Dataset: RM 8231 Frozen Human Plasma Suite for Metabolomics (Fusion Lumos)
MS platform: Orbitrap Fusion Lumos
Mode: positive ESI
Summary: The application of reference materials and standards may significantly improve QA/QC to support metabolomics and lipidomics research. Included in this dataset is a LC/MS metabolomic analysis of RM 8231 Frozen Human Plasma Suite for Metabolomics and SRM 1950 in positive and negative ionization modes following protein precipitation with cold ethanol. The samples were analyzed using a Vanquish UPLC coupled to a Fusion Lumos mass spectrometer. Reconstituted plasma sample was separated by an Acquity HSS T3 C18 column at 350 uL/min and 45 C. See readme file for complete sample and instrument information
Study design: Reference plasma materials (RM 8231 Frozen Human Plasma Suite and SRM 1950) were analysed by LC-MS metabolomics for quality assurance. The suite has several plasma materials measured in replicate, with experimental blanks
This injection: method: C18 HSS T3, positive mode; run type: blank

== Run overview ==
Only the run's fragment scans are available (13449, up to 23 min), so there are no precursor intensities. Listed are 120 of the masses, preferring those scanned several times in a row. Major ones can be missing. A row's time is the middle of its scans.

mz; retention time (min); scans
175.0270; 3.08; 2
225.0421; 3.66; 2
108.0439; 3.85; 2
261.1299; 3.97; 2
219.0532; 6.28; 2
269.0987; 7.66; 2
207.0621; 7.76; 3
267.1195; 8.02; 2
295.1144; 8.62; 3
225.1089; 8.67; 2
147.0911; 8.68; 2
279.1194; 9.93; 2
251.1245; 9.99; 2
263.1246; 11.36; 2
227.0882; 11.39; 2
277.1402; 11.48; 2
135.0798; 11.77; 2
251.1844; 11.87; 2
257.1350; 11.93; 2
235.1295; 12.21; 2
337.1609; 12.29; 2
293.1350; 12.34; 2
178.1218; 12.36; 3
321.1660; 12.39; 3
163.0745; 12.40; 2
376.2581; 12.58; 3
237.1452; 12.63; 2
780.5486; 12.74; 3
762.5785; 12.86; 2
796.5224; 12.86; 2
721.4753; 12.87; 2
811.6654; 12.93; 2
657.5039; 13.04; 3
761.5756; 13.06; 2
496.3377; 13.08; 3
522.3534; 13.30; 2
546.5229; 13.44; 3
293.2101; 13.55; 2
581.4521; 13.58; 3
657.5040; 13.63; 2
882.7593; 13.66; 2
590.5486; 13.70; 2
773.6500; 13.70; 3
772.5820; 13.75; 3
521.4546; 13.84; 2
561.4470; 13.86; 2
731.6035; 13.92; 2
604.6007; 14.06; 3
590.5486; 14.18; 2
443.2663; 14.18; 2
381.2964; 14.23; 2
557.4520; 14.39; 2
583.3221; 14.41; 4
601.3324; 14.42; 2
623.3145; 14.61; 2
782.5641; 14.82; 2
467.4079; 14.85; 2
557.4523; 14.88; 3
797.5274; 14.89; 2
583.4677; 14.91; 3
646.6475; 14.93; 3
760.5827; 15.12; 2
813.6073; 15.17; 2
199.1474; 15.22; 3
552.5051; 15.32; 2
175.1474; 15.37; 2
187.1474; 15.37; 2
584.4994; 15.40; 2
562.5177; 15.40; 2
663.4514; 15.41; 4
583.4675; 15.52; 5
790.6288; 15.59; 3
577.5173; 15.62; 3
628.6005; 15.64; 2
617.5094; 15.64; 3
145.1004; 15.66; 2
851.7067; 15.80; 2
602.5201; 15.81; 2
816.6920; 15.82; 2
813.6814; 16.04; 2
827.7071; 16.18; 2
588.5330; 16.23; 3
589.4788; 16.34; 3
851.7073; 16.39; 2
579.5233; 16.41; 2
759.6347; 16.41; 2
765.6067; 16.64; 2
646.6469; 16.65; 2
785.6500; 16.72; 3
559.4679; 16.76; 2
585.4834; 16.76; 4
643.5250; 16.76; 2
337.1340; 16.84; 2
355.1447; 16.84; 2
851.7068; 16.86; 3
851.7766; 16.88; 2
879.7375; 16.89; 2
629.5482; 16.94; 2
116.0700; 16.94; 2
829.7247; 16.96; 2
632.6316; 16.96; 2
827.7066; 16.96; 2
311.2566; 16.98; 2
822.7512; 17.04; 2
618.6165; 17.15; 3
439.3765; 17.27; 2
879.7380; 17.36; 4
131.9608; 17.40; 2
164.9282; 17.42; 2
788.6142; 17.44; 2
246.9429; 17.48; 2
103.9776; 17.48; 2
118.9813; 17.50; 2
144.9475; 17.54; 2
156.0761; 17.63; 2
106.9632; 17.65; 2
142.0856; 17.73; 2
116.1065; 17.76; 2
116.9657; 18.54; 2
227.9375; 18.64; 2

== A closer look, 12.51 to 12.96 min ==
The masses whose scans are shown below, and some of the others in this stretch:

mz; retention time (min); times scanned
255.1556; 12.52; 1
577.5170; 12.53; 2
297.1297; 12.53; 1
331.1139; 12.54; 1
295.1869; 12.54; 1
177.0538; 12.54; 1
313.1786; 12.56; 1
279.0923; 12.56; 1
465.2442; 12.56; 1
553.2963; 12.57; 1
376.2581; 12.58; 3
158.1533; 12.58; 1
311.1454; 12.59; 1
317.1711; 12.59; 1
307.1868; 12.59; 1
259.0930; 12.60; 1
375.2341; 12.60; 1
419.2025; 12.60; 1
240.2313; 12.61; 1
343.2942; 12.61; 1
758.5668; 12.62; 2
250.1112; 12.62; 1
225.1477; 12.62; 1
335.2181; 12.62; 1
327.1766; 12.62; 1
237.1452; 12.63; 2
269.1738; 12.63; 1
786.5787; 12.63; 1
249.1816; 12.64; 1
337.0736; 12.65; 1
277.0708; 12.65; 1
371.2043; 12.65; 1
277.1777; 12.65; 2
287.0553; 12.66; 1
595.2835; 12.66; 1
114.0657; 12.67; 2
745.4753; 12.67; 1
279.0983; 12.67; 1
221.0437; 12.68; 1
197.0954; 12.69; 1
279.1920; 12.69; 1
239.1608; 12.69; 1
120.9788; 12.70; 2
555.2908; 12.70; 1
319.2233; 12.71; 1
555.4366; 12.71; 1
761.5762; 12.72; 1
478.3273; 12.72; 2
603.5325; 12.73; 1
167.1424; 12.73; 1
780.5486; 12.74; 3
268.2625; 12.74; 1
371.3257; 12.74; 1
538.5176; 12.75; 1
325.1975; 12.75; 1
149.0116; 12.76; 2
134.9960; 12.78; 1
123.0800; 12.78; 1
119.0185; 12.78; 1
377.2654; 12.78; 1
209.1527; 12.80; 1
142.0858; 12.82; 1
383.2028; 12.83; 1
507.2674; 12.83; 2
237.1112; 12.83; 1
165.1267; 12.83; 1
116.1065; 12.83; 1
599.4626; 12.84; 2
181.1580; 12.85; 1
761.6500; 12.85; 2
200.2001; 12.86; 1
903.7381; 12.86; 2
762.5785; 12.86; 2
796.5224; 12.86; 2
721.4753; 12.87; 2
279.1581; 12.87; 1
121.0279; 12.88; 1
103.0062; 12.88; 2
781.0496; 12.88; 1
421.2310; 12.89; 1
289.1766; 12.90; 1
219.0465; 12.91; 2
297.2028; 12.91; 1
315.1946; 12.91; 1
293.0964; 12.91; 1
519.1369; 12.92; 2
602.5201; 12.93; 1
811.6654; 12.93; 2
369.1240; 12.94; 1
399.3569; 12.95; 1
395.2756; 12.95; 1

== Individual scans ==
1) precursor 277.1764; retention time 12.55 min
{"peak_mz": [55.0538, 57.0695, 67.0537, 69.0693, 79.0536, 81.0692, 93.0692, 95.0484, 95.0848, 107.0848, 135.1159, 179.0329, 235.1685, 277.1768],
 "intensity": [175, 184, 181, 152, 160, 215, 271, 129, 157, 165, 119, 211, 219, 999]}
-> Small ions: 135.1159 C10H15+, 107.0848 C8H11+, 95.0848 C7H11+, 95.0484 C6H7O+, 93.0692 C7H9+, 81.0692 C6H9+, 79.0536 C6H7+, 69.0693 C5H9+, 67.0537 C5H7+, 57.0695 C4H9+, 55.0538 C4H7+.

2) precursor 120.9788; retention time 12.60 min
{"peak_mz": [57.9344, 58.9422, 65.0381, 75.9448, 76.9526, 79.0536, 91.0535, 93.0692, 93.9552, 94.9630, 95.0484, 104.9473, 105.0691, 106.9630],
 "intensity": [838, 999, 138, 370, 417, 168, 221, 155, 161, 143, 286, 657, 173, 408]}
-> Likely inorganic or metal-containing ion. Estimated probability 0.80.

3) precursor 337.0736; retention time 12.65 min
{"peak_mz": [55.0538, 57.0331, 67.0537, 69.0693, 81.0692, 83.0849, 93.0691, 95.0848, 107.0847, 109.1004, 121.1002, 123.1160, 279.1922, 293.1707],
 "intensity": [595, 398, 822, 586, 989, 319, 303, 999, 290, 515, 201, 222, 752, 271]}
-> Small ions: 123.1160 C9H15+, 121.1002 C9H13+, 109.1004 C8H13+, 107.0847 C8H11+, 95.0848 C7H11+, 93.0691 C7H9+, 83.0849 C6H11+, 81.0692 C6H9+, 69.0693 C5H9+, 67.0537 C5H7+, 57.0331 C3H5O+, 55.0538 C4H7+. Tentative formulas, best first: C10H18NaO11+, score 0.11.

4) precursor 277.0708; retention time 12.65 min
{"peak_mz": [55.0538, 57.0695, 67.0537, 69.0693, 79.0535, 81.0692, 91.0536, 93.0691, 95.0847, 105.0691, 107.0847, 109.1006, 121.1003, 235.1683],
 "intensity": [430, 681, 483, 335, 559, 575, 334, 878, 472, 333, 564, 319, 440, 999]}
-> Ion formula probably C14H13O6+. This spectrum alone may not be enough to confirm it.

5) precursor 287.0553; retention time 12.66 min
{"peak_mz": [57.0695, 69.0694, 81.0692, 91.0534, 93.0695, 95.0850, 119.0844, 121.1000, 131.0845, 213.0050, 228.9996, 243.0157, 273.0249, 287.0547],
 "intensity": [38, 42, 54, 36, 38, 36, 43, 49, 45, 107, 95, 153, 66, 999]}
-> Small ions: 131.0845 C10H11+, 121.1000 C9H13+, 119.0844 C9H11+, 91.0534 C7H7+, 81.0692 C6H9+, 69.0694 C5H9+, 57.0695 C4H9+. Commonly read as 91.0534 (benzyl or tropylium), though other structures fit.

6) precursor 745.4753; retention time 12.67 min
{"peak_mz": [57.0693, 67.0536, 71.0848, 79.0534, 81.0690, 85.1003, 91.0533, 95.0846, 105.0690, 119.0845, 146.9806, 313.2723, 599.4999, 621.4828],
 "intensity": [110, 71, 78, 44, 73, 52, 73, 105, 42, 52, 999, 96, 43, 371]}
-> Ion formula C41H71NaO8P+; adduct and structure open. This ion alone may not settle the call. Estimated probability 0.92.
Peak assignments:
57.0693: C4H9+
67.0536: C5H7+
71.0848: C5H11+
79.0534: C6H7+
81.0690: C6H9+
85.1003: C6H13+
91.0533: C7H7+
95.0846: C7H11+
105.0690: C8H9+
119.0845: C9H11+
146.9806: C2H5NaO4P+
313.2723: C19H37O3+
599.4999: C39H67O4+ loss of C2H4NaO4P
621.4828: C39H66NaO4+ loss of C2H5O4P

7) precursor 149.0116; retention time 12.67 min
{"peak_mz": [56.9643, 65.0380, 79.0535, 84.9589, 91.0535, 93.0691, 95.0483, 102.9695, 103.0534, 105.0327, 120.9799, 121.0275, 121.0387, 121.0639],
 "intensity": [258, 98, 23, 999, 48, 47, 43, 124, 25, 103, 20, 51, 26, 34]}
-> Reads as calcium adduct ion (CaC3H9O4+). Estimated probability 0.96.

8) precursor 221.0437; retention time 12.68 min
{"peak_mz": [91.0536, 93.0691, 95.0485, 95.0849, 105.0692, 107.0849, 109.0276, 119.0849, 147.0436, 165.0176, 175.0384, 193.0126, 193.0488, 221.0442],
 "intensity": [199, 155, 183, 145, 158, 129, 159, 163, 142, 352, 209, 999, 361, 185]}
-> Ion formula C11H9O5+; adduct and structure open. Estimated probability 1.00.
Peak assignments:
91.0536: C7H7+ loss of C4H2O5
105.0692: C8H9+ loss of C3O5
109.0276: C6H5O2+ loss of C5H4O3
147.0436: C9H7O2+ loss of C2H2O3
165.0176: C8H5O4+ loss of C3H4O
175.0384: C10H7O3+ loss of CH2O2
193.0126: C9H5O5+ loss of C2H4
193.0488: C10H9O4+ loss of CO
221.0442: C11H9O5+ (precursor)

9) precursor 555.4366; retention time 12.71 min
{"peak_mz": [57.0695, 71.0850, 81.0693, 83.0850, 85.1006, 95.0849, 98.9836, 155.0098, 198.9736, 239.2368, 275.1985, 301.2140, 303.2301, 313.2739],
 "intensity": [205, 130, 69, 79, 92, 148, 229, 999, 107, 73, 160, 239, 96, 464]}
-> Small ions: 95.0849 C7H11+, 85.1006 C6H13+, 83.0850 C6H11+, 81.0693 C6H9+, 71.0850 C5H11+, 57.0695 C4H9+.

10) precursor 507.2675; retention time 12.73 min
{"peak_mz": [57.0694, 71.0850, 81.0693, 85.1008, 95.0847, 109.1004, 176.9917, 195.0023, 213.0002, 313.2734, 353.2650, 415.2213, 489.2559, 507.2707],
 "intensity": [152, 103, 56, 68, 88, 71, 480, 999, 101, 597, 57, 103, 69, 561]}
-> Small ions: 109.1004 C8H13+, 95.0847 C7H11+, 85.1008 C6H13+, 81.0693 C6H9+, 71.0850 C5H11+, 57.0694 C4H9+.

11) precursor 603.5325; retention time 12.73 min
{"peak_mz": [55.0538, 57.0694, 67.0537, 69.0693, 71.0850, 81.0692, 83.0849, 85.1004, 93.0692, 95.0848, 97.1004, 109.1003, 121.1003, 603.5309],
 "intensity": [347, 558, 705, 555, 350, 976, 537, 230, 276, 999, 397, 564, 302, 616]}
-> C39H71O4+; most likely C39H72O5 as [M+H-H2O]+. No structure assigned. Estimated probability 0.80.
Peak assignments:
55.0538: C4H7+
57.0694: C4H9+
67.0537: C5H7+
69.0693: C5H9+
71.0850: C5H11+
81.0692: C6H9+
83.0849: C6H11+
85.1004: C6H13+
93.0692: C7H9+
95.0848: C7H11+
97.1004: C7H13+
109.1003: C8H13+
121.1003: C9H13+
603.5309: C39H71O4+ (precursor)

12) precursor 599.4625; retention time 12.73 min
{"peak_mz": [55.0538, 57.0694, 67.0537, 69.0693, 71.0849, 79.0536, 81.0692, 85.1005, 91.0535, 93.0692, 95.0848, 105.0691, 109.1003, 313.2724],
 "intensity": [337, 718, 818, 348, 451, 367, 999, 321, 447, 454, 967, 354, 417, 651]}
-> Ion formula probably C36H64NaO5+.
Peak assignments:
55.0538: C4H7+
57.0694: C4H9+
67.0537: C5H7+
69.0693: C5H9+
71.0849: C5H11+
79.0536: C6H7+
81.0692: C6H9+
85.1005: C6H13+
91.0535: C7H7+
93.0692: C7H9+
95.0848: C7H11+
105.0691: C8H9+
109.1003: C8H13+
313.2724: C19H37O3+

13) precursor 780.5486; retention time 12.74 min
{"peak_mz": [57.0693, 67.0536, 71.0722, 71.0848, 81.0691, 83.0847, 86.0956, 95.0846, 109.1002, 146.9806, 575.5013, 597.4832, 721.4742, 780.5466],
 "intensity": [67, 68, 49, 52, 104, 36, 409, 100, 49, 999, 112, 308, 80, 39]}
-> C42H80NNaO8P+; most likely C42H80NO8P as [M+Na]+. No structure assigned. Estimated probability 0.82. Class: Glycerophospholipids.
Peak assignments:
57.0693: C4H9+
67.0536: C5H7+
71.0848: C5H11+
81.0691: C6H9+
86.0956: C5H12N+
95.0846: C7H11+
109.1002: C8H13+
146.9806: C2H5NaO4P+
721.4742: C39H71NaO8P+ loss of C3H9N
780.5466: C42H80NNaO8P+ (precursor)

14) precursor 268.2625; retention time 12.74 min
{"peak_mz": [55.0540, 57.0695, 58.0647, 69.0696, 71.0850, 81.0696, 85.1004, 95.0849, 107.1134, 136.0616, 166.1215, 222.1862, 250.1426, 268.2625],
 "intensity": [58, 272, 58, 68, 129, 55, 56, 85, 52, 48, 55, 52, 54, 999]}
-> C17H34NO+; most likely C17H33NO as [M+H]+. No structure assigned. Estimated probability 0.86.
Peak assignments:
55.0540: C4H7+
57.0695: C4H9+
58.0647: C3H8N+
69.0696: C5H9+ loss of C12H25NO
71.0850: C5H11+ loss of C12H23NO
81.0696: C6H9+ loss of C11H25NO
85.1004: C6H13+ loss of C11H21NO
95.0849: C7H11+ loss of C10H23NO
268.2625: C17H34NO+ (precursor)

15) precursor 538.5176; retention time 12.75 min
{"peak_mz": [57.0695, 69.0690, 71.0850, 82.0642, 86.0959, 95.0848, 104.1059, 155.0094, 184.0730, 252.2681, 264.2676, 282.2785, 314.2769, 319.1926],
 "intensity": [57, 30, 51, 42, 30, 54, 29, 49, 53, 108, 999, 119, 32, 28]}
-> ceramide; Cer 18:1;O2/16:0; C34H67NO3; [M+H]+. Double-bond positions are not determined.
Peak assignments:
57.0695: C4H9+
71.0850: C5H11+
82.0642: C5H8N+
95.0848: C7H11+
264.2676: C18H34N+

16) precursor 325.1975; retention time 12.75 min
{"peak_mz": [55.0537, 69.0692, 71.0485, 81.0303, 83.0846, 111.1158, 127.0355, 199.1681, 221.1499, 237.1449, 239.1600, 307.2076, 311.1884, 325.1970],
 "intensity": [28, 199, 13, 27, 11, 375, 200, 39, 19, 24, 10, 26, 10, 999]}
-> C16H30NaO5+; most likely C16H30O5 as [M+Na]+. No structure assigned. Estimated probability 0.99. Class: Carboxylic acids and derivatives.
Peak assignments:
55.0537: C4H7+
69.0692: C5H9+
81.0303: C3H6NaO+
111.1158: C8H15+
127.0355: C4H8NaO3+ loss of C12H22O2
199.1681: C12H23O2+ loss of C4H7NaO3
221.1499: C12H22NaO2+ loss of C4H8O3
237.1449: C12H22NaO3+ loss of C4H8O2
325.1970: C16H30NaO5+ (precursor)

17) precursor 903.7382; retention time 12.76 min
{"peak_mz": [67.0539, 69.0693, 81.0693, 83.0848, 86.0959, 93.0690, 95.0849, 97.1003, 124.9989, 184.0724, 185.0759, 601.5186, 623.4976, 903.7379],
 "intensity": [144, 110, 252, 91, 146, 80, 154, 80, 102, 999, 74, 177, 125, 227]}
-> Small ions: 97.1003 C7H13+, 95.0849 C7H11+, 93.0690 C7H9+, 86.0959 C5H12N+, 83.0848 C6H11+, 81.0693 C6H9+, 69.0693 C5H9+, 67.0539 C5H7+.

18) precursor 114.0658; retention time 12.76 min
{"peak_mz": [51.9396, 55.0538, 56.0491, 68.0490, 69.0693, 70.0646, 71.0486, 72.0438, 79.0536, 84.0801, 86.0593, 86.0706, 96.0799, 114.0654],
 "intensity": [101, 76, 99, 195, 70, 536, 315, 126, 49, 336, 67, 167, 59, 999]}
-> C4H8N3O+; most likely C4H7N3O as [M+H]+. No structure assigned.

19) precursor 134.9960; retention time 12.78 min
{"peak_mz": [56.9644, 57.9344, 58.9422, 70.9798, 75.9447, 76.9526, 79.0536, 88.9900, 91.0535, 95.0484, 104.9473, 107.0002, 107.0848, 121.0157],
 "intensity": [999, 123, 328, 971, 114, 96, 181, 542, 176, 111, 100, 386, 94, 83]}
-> Reads as calcium adduct ion (CaC2H7O4+). Estimated probability 0.93.

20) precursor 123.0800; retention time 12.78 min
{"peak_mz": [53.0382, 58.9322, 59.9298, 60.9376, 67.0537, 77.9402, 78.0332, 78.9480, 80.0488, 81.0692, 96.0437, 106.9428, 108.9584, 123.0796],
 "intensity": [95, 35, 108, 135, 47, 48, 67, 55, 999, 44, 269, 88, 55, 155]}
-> Ion formula probably C8H11O+. This scan alone may not settle the call. Much of the strong signal is not assigned to this ion.

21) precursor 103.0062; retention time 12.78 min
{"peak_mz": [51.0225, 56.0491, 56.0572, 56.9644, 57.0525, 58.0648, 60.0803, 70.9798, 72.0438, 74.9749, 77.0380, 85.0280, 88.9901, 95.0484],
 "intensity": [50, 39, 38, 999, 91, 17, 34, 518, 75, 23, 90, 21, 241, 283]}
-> Reads as calcium adduct ion (CaC2H7O2+). Estimated probability 0.65.

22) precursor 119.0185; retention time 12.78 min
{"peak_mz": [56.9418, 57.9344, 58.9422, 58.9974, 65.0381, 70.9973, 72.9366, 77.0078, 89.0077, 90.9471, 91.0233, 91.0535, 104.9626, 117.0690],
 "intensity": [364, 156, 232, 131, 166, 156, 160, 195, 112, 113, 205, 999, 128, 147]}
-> Likely inorganic or metal-containing ion. This scan alone may not settle the call. Estimated probability 0.78.

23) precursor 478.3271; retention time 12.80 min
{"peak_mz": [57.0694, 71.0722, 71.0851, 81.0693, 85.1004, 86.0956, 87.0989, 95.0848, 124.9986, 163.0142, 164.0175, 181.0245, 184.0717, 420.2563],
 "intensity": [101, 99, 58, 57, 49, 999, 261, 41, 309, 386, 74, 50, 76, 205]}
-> A weak lead: LPC 16:0, C24H50NO7P, [M+H-H2O]+. Estimated probability 0.55.
Peak assignments:
57.0694: C4H9+
71.0851: C5H11+
81.0693: C6H9+
85.1004: C6H13+
86.0956: C5H12N+
95.0848: C7H11+
124.9986: C2H6O4P+
163.0142: C5H8O4P+
181.0245: C5H10O5P+
184.0717: C5H15NO4P+

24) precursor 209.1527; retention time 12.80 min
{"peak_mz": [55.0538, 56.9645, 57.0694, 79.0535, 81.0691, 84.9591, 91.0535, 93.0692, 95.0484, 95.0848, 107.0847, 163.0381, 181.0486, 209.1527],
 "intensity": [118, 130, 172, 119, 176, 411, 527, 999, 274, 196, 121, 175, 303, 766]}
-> Ion formula C13H21O2+; adduct and structure open. Estimated probability 1.00.
Peak assignments:
55.0538: C4H7+ loss of C9H14O2
57.0694: C4H9+ loss of C9H12O2
79.0535: C6H7+ loss of C7H14O2
81.0691: C6H9+ loss of C7H12O2
91.0535: C7H7+ loss of C6H14O2
93.0692: C7H9+ loss of C6H12O2
95.0484: C6H7O+ loss of C7H14O
95.0848: C7H11+ loss of C6H10O2
107.0847: C8H11+ loss of C5H10O2
209.1527: C13H21O2+ (precursor)

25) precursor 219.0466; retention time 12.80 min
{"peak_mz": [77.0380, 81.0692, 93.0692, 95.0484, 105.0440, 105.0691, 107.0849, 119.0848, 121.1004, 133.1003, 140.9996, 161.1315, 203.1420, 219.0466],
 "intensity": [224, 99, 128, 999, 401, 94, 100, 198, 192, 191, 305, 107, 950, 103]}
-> Likely Diphenylsulfone, O=S(=O)(c1ccccc1)c1ccccc1 or a close isomer (C12H10O2S, [M+H]+).

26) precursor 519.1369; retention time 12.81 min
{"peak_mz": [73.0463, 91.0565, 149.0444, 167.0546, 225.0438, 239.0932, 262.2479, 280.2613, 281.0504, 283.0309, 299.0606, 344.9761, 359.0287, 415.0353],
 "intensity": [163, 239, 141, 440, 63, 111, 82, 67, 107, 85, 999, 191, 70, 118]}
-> Small ions: 149.0444 C6H5N4O+.

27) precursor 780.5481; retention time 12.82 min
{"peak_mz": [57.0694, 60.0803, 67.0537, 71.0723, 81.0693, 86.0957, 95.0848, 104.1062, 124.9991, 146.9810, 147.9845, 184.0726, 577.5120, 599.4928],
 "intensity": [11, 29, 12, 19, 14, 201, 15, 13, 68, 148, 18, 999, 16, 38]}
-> A weak lead: PC 36:5, C44H78NO8P, [M+H]+. Estimated probability 0.67.
Peak assignments:
86.0957: C5H12N+
124.9991: C2H6O4P+
184.0726: C5H15NO4P+

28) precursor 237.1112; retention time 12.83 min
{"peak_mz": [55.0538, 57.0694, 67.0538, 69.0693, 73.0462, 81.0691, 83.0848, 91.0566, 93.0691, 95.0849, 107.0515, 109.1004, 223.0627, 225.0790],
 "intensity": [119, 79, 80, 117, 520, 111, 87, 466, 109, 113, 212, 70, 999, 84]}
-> Small ions: 109.1004 C8H13+, 95.0849 C7H11+, 93.0691 C7H9+, 83.0848 C6H11+, 81.0691 C6H9+, 69.0693 C5H9+, 67.0538 C5H7+, 57.0694 C4H9+, 55.0538 C4H7+.

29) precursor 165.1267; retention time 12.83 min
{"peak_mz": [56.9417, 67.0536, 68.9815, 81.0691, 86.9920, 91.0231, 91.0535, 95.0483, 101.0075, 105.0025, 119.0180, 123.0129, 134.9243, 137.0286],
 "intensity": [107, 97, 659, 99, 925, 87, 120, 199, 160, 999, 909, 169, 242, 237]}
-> Ion formula probably C11H17O+. Possibly formed in the source. Much of the strong signal is not assigned to this ion.

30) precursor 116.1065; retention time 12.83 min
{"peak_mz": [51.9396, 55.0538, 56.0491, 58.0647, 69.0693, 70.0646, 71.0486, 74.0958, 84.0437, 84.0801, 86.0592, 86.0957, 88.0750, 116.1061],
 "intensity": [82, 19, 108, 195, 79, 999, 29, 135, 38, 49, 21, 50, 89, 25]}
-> Ion formula C6H14NO+; adduct and structure open. Possibly formed in the source. Estimated probability 1.00.
Peak assignments:
56.0491: C3H6N+ loss of C3H8O
58.0647: C3H8N+ loss of C3H6O
69.0693: C5H9+ loss of CH5NO
70.0646: C4H8N+ loss of C2H6O
74.0958: C4H12N+ loss of C2H2O
84.0801: C5H10N+ loss of CH4O
86.0957: C5H12N+ loss of CH2O
88.0750: C4H10NO+ loss of C2H4
116.1061: C6H14NO+ (precursor)

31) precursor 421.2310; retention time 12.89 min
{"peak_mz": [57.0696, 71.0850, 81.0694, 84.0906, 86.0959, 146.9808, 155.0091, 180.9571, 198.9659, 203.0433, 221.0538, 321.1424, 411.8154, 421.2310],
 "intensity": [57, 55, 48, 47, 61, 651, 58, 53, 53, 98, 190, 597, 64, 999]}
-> C18H39NaO7P+; most likely C18H39O7P as [M+Na]+. No structure assigned. Estimated probability 0.96. Class: Organic phosphoric acids and derivatives.
Peak assignments:
57.0696: C4H9+
71.0850: C5H11+
81.0694: C6H9+
146.9808: C2H5NaO4P+
203.0433: C6H13NaO4P+
221.0538: C6H15NaO5P+
321.1424: C12H27NaO6P+ loss of C6H12O
421.2310: C18H39NaO7P+ (precursor)
Candidates for C18H39O7P [M+Na]+, with the chance of each:
0.17 Tri(butoxyethyl)phosphate, CCCCOCCOP(=O)(OCCOCCCC)OCCOCCCC
0.83 not listed

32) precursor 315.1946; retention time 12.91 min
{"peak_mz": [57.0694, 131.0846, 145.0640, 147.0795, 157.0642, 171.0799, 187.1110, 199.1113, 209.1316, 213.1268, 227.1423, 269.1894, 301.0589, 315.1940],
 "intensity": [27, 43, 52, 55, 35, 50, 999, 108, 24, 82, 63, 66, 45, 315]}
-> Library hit: 1,4a-dimethyl-9-oxo-7-propan-2-yl-3,4,10,10a-tetrahydro-2H-phenanthrene-1-carboxylic acid; C20H26O3; [M+H]+; CC(C)c1ccc2c(c1)C(=O)CC1C(C)(C(=O)O)CCCC21C. Isomers are not excluded. (Prenol lipids).
Peak assignments:
131.0846: C10H11+ loss of C10H16O3
145.0640: C10H9O+ loss of C10H18O2
147.0795: C10H11O+ loss of C10H16O2
171.0799: C12H11O+ loss of C8H16O2
187.1110: C13H15O+ loss of C7H12O2
199.1113: C14H15O+ loss of C6H12O2
209.1316: C16H17+ loss of C4H10O3
227.1423: C16H19O+ loss of C4H8O2
315.1940: C20H27O3+ (precursor)

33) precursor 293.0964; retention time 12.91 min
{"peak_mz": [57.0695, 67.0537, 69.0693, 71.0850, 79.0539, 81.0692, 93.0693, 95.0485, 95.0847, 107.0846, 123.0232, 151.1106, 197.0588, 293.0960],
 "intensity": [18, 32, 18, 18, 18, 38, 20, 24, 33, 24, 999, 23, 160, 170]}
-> C19H14FO2+; most likely C19H13FO2 as [M+H]+. No structure assigned. Estimated probability 0.94. Class: Benzene and substituted derivatives.
Peak assignments:
123.0232: C7H4FO+ loss of C12H10O
197.0588: C13H9O2+ loss of C6H5F
293.0960: C19H14FO2+ (precursor)
Candidates for C19H13FO2 [M+H]+, with the chance of each:
0.13 (2-fluorophenyl)-(4-phenoxyphenyl)methanone, O=C(c1ccc(Oc2ccccc2)cc1)c1ccccc1F
0.05 (4-fluorophenyl)-(4-phenoxyphenyl)methanone, O=C(c1ccc(F)cc1)c1ccc(Oc2ccccc2)cc1
0.82 not listed

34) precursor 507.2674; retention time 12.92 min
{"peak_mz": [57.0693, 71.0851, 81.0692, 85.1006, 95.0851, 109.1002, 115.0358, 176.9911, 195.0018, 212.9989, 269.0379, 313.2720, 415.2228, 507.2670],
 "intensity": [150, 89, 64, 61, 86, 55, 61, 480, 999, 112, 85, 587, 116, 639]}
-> [M+Na]+ of LPG 16:0, C22H45O9P. Estimated probability 0.91.
Peak assignments:
57.0693: C4H9+
71.0851: C5H11+
81.0692: C6H9+
85.1006: C6H13+
95.0851: C7H11+
109.1002: C8H13+
115.0358: C3H8NaO3+
176.9911: C3H7NaO5P+
195.0018: C3H9NaO6P+
269.0379: C6H15NaO8P+
313.2720: C19H37O3+ loss of C3H8NaO6P
415.2228: C21H36O6P+
507.2670: C22H45NaO9P+ (precursor)

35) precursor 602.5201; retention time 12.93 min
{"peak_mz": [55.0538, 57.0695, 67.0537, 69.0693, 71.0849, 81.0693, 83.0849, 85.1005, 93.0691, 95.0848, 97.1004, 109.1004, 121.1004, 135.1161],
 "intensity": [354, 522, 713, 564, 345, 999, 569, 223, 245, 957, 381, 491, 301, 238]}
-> Small ions: 135.1161 C10H15+, 121.1004 C9H13+, 109.1004 C8H13+, 97.1004 C7H13+, 95.0848 C7H11+, 93.0691 C7H9+, 85.1005 C6H13+, 83.0849 C6H11+, 81.0693 C6H9+, 71.0849 C5H11+, 69.0693 C5H9+, 67.0537 C5H7+, 57.0695 C4H9+, 55.0538 C4H7+.

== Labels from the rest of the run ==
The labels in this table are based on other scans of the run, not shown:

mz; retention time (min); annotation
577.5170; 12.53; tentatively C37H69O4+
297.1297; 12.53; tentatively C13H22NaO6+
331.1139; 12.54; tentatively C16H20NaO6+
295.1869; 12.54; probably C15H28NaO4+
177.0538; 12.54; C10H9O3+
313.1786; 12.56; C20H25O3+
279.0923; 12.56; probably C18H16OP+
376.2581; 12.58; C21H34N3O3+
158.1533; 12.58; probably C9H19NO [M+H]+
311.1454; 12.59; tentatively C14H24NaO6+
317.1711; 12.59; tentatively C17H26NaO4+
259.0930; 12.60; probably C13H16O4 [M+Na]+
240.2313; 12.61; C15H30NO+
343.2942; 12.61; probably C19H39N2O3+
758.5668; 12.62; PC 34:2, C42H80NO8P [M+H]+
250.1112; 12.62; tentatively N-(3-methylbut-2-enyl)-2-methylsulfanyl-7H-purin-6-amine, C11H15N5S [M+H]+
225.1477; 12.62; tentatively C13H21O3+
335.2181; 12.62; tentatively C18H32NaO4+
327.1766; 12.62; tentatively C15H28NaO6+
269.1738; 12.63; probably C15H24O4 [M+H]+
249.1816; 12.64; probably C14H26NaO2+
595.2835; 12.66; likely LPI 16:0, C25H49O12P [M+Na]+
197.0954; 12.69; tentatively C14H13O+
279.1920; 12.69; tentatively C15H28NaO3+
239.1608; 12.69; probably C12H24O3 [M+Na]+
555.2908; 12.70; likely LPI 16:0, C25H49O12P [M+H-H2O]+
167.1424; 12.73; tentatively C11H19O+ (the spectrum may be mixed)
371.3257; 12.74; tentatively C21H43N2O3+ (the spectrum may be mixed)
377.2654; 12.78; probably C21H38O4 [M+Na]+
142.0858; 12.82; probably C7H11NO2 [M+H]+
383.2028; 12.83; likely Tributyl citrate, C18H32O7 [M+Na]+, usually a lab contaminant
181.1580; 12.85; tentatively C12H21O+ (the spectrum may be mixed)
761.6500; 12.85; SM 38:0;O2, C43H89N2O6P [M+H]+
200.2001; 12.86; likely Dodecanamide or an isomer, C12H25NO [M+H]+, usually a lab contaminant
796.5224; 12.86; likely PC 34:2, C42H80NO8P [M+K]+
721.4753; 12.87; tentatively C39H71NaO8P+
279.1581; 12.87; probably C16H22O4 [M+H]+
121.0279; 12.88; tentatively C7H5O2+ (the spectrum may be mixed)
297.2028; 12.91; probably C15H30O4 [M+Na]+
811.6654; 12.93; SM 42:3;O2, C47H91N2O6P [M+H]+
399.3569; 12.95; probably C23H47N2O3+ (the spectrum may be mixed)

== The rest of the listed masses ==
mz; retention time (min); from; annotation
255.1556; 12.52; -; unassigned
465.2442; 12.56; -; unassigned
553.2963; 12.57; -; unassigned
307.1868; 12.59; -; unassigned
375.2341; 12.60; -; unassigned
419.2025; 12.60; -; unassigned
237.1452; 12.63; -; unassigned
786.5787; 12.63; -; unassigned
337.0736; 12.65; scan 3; unassigned
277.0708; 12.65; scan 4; tentatively C14H13O6+
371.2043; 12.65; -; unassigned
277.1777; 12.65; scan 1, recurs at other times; unassigned (perhaps background, or a peak's tail)
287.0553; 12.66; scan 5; unassigned
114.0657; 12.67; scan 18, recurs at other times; probably C4H7N3O [M+H]+ (perhaps background, or a peak's tail)
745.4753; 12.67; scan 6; probably C41H71NaO8P+
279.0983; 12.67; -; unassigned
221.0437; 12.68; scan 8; C11H9O5+
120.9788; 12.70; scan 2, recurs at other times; probably an inorganic or metal-containing ion (perhaps background, or a peak's tail)
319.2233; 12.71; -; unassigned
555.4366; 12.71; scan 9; unassigned
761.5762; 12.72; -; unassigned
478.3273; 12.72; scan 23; tentatively LPC 16:0, C24H50NO7P [M+H-H2O]+
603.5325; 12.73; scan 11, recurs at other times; probably C39H72O5 [M+H-H2O]+ (perhaps background, or a peak's tail)
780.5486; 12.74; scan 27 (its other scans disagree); tentatively PC 36:5, C44H78NO8P [M+H]+
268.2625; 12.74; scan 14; probably C17H33NO [M+H]+
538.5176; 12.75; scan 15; Cer 18:1;O2/16:0, C34H67NO3 [M+H]+
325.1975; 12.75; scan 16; probably C16H30O5 [M+Na]+
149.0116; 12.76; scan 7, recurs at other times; probably a calcium adduct ion (perhaps background, or a peak's tail)
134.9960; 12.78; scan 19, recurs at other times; probably a calcium adduct ion (perhaps background, or a peak's tail)
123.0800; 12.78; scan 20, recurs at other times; tentatively C8H11O+ (the spectrum may be mixed) (perhaps background, or a peak's tail)
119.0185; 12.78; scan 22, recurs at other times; probably an inorganic or metal-containing ion (perhaps background, or a peak's tail)
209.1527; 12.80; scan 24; C13H21O2+
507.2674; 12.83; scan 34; LPG 16:0, C22H45O9P [M+Na]+
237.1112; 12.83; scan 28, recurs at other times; unassigned (perhaps background, or a peak's tail)
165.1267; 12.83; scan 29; tentatively C11H17O+ (the spectrum may be mixed)
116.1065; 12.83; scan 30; C6H14NO+
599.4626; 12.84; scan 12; tentatively C36H64NaO5+
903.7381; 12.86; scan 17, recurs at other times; unassigned (perhaps background, or a peak's tail)
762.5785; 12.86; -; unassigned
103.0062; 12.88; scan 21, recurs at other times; probably a calcium adduct ion (perhaps background, or a peak's tail)
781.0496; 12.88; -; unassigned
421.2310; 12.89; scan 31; probably C18H39O7P [M+Na]+
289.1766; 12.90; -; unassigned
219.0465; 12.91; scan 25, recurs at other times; likely Diphenylsulfone or an isomer, C12H10O2S [M+H]+, usually a lab contaminant (perhaps background, or a peak's tail)
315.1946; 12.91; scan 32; putatively 1,4a-dimethyl-9-oxo-7-propan-2-yl-3,4,10,10a-tetrahydro-2H-phenanthrene-1-carboxylic acid, C20H26O3 [M+H]+
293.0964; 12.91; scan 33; probably C19H13FO2 [M+H]+
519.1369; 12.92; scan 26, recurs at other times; unassigned (perhaps background, or a peak's tail)
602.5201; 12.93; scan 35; unassigned
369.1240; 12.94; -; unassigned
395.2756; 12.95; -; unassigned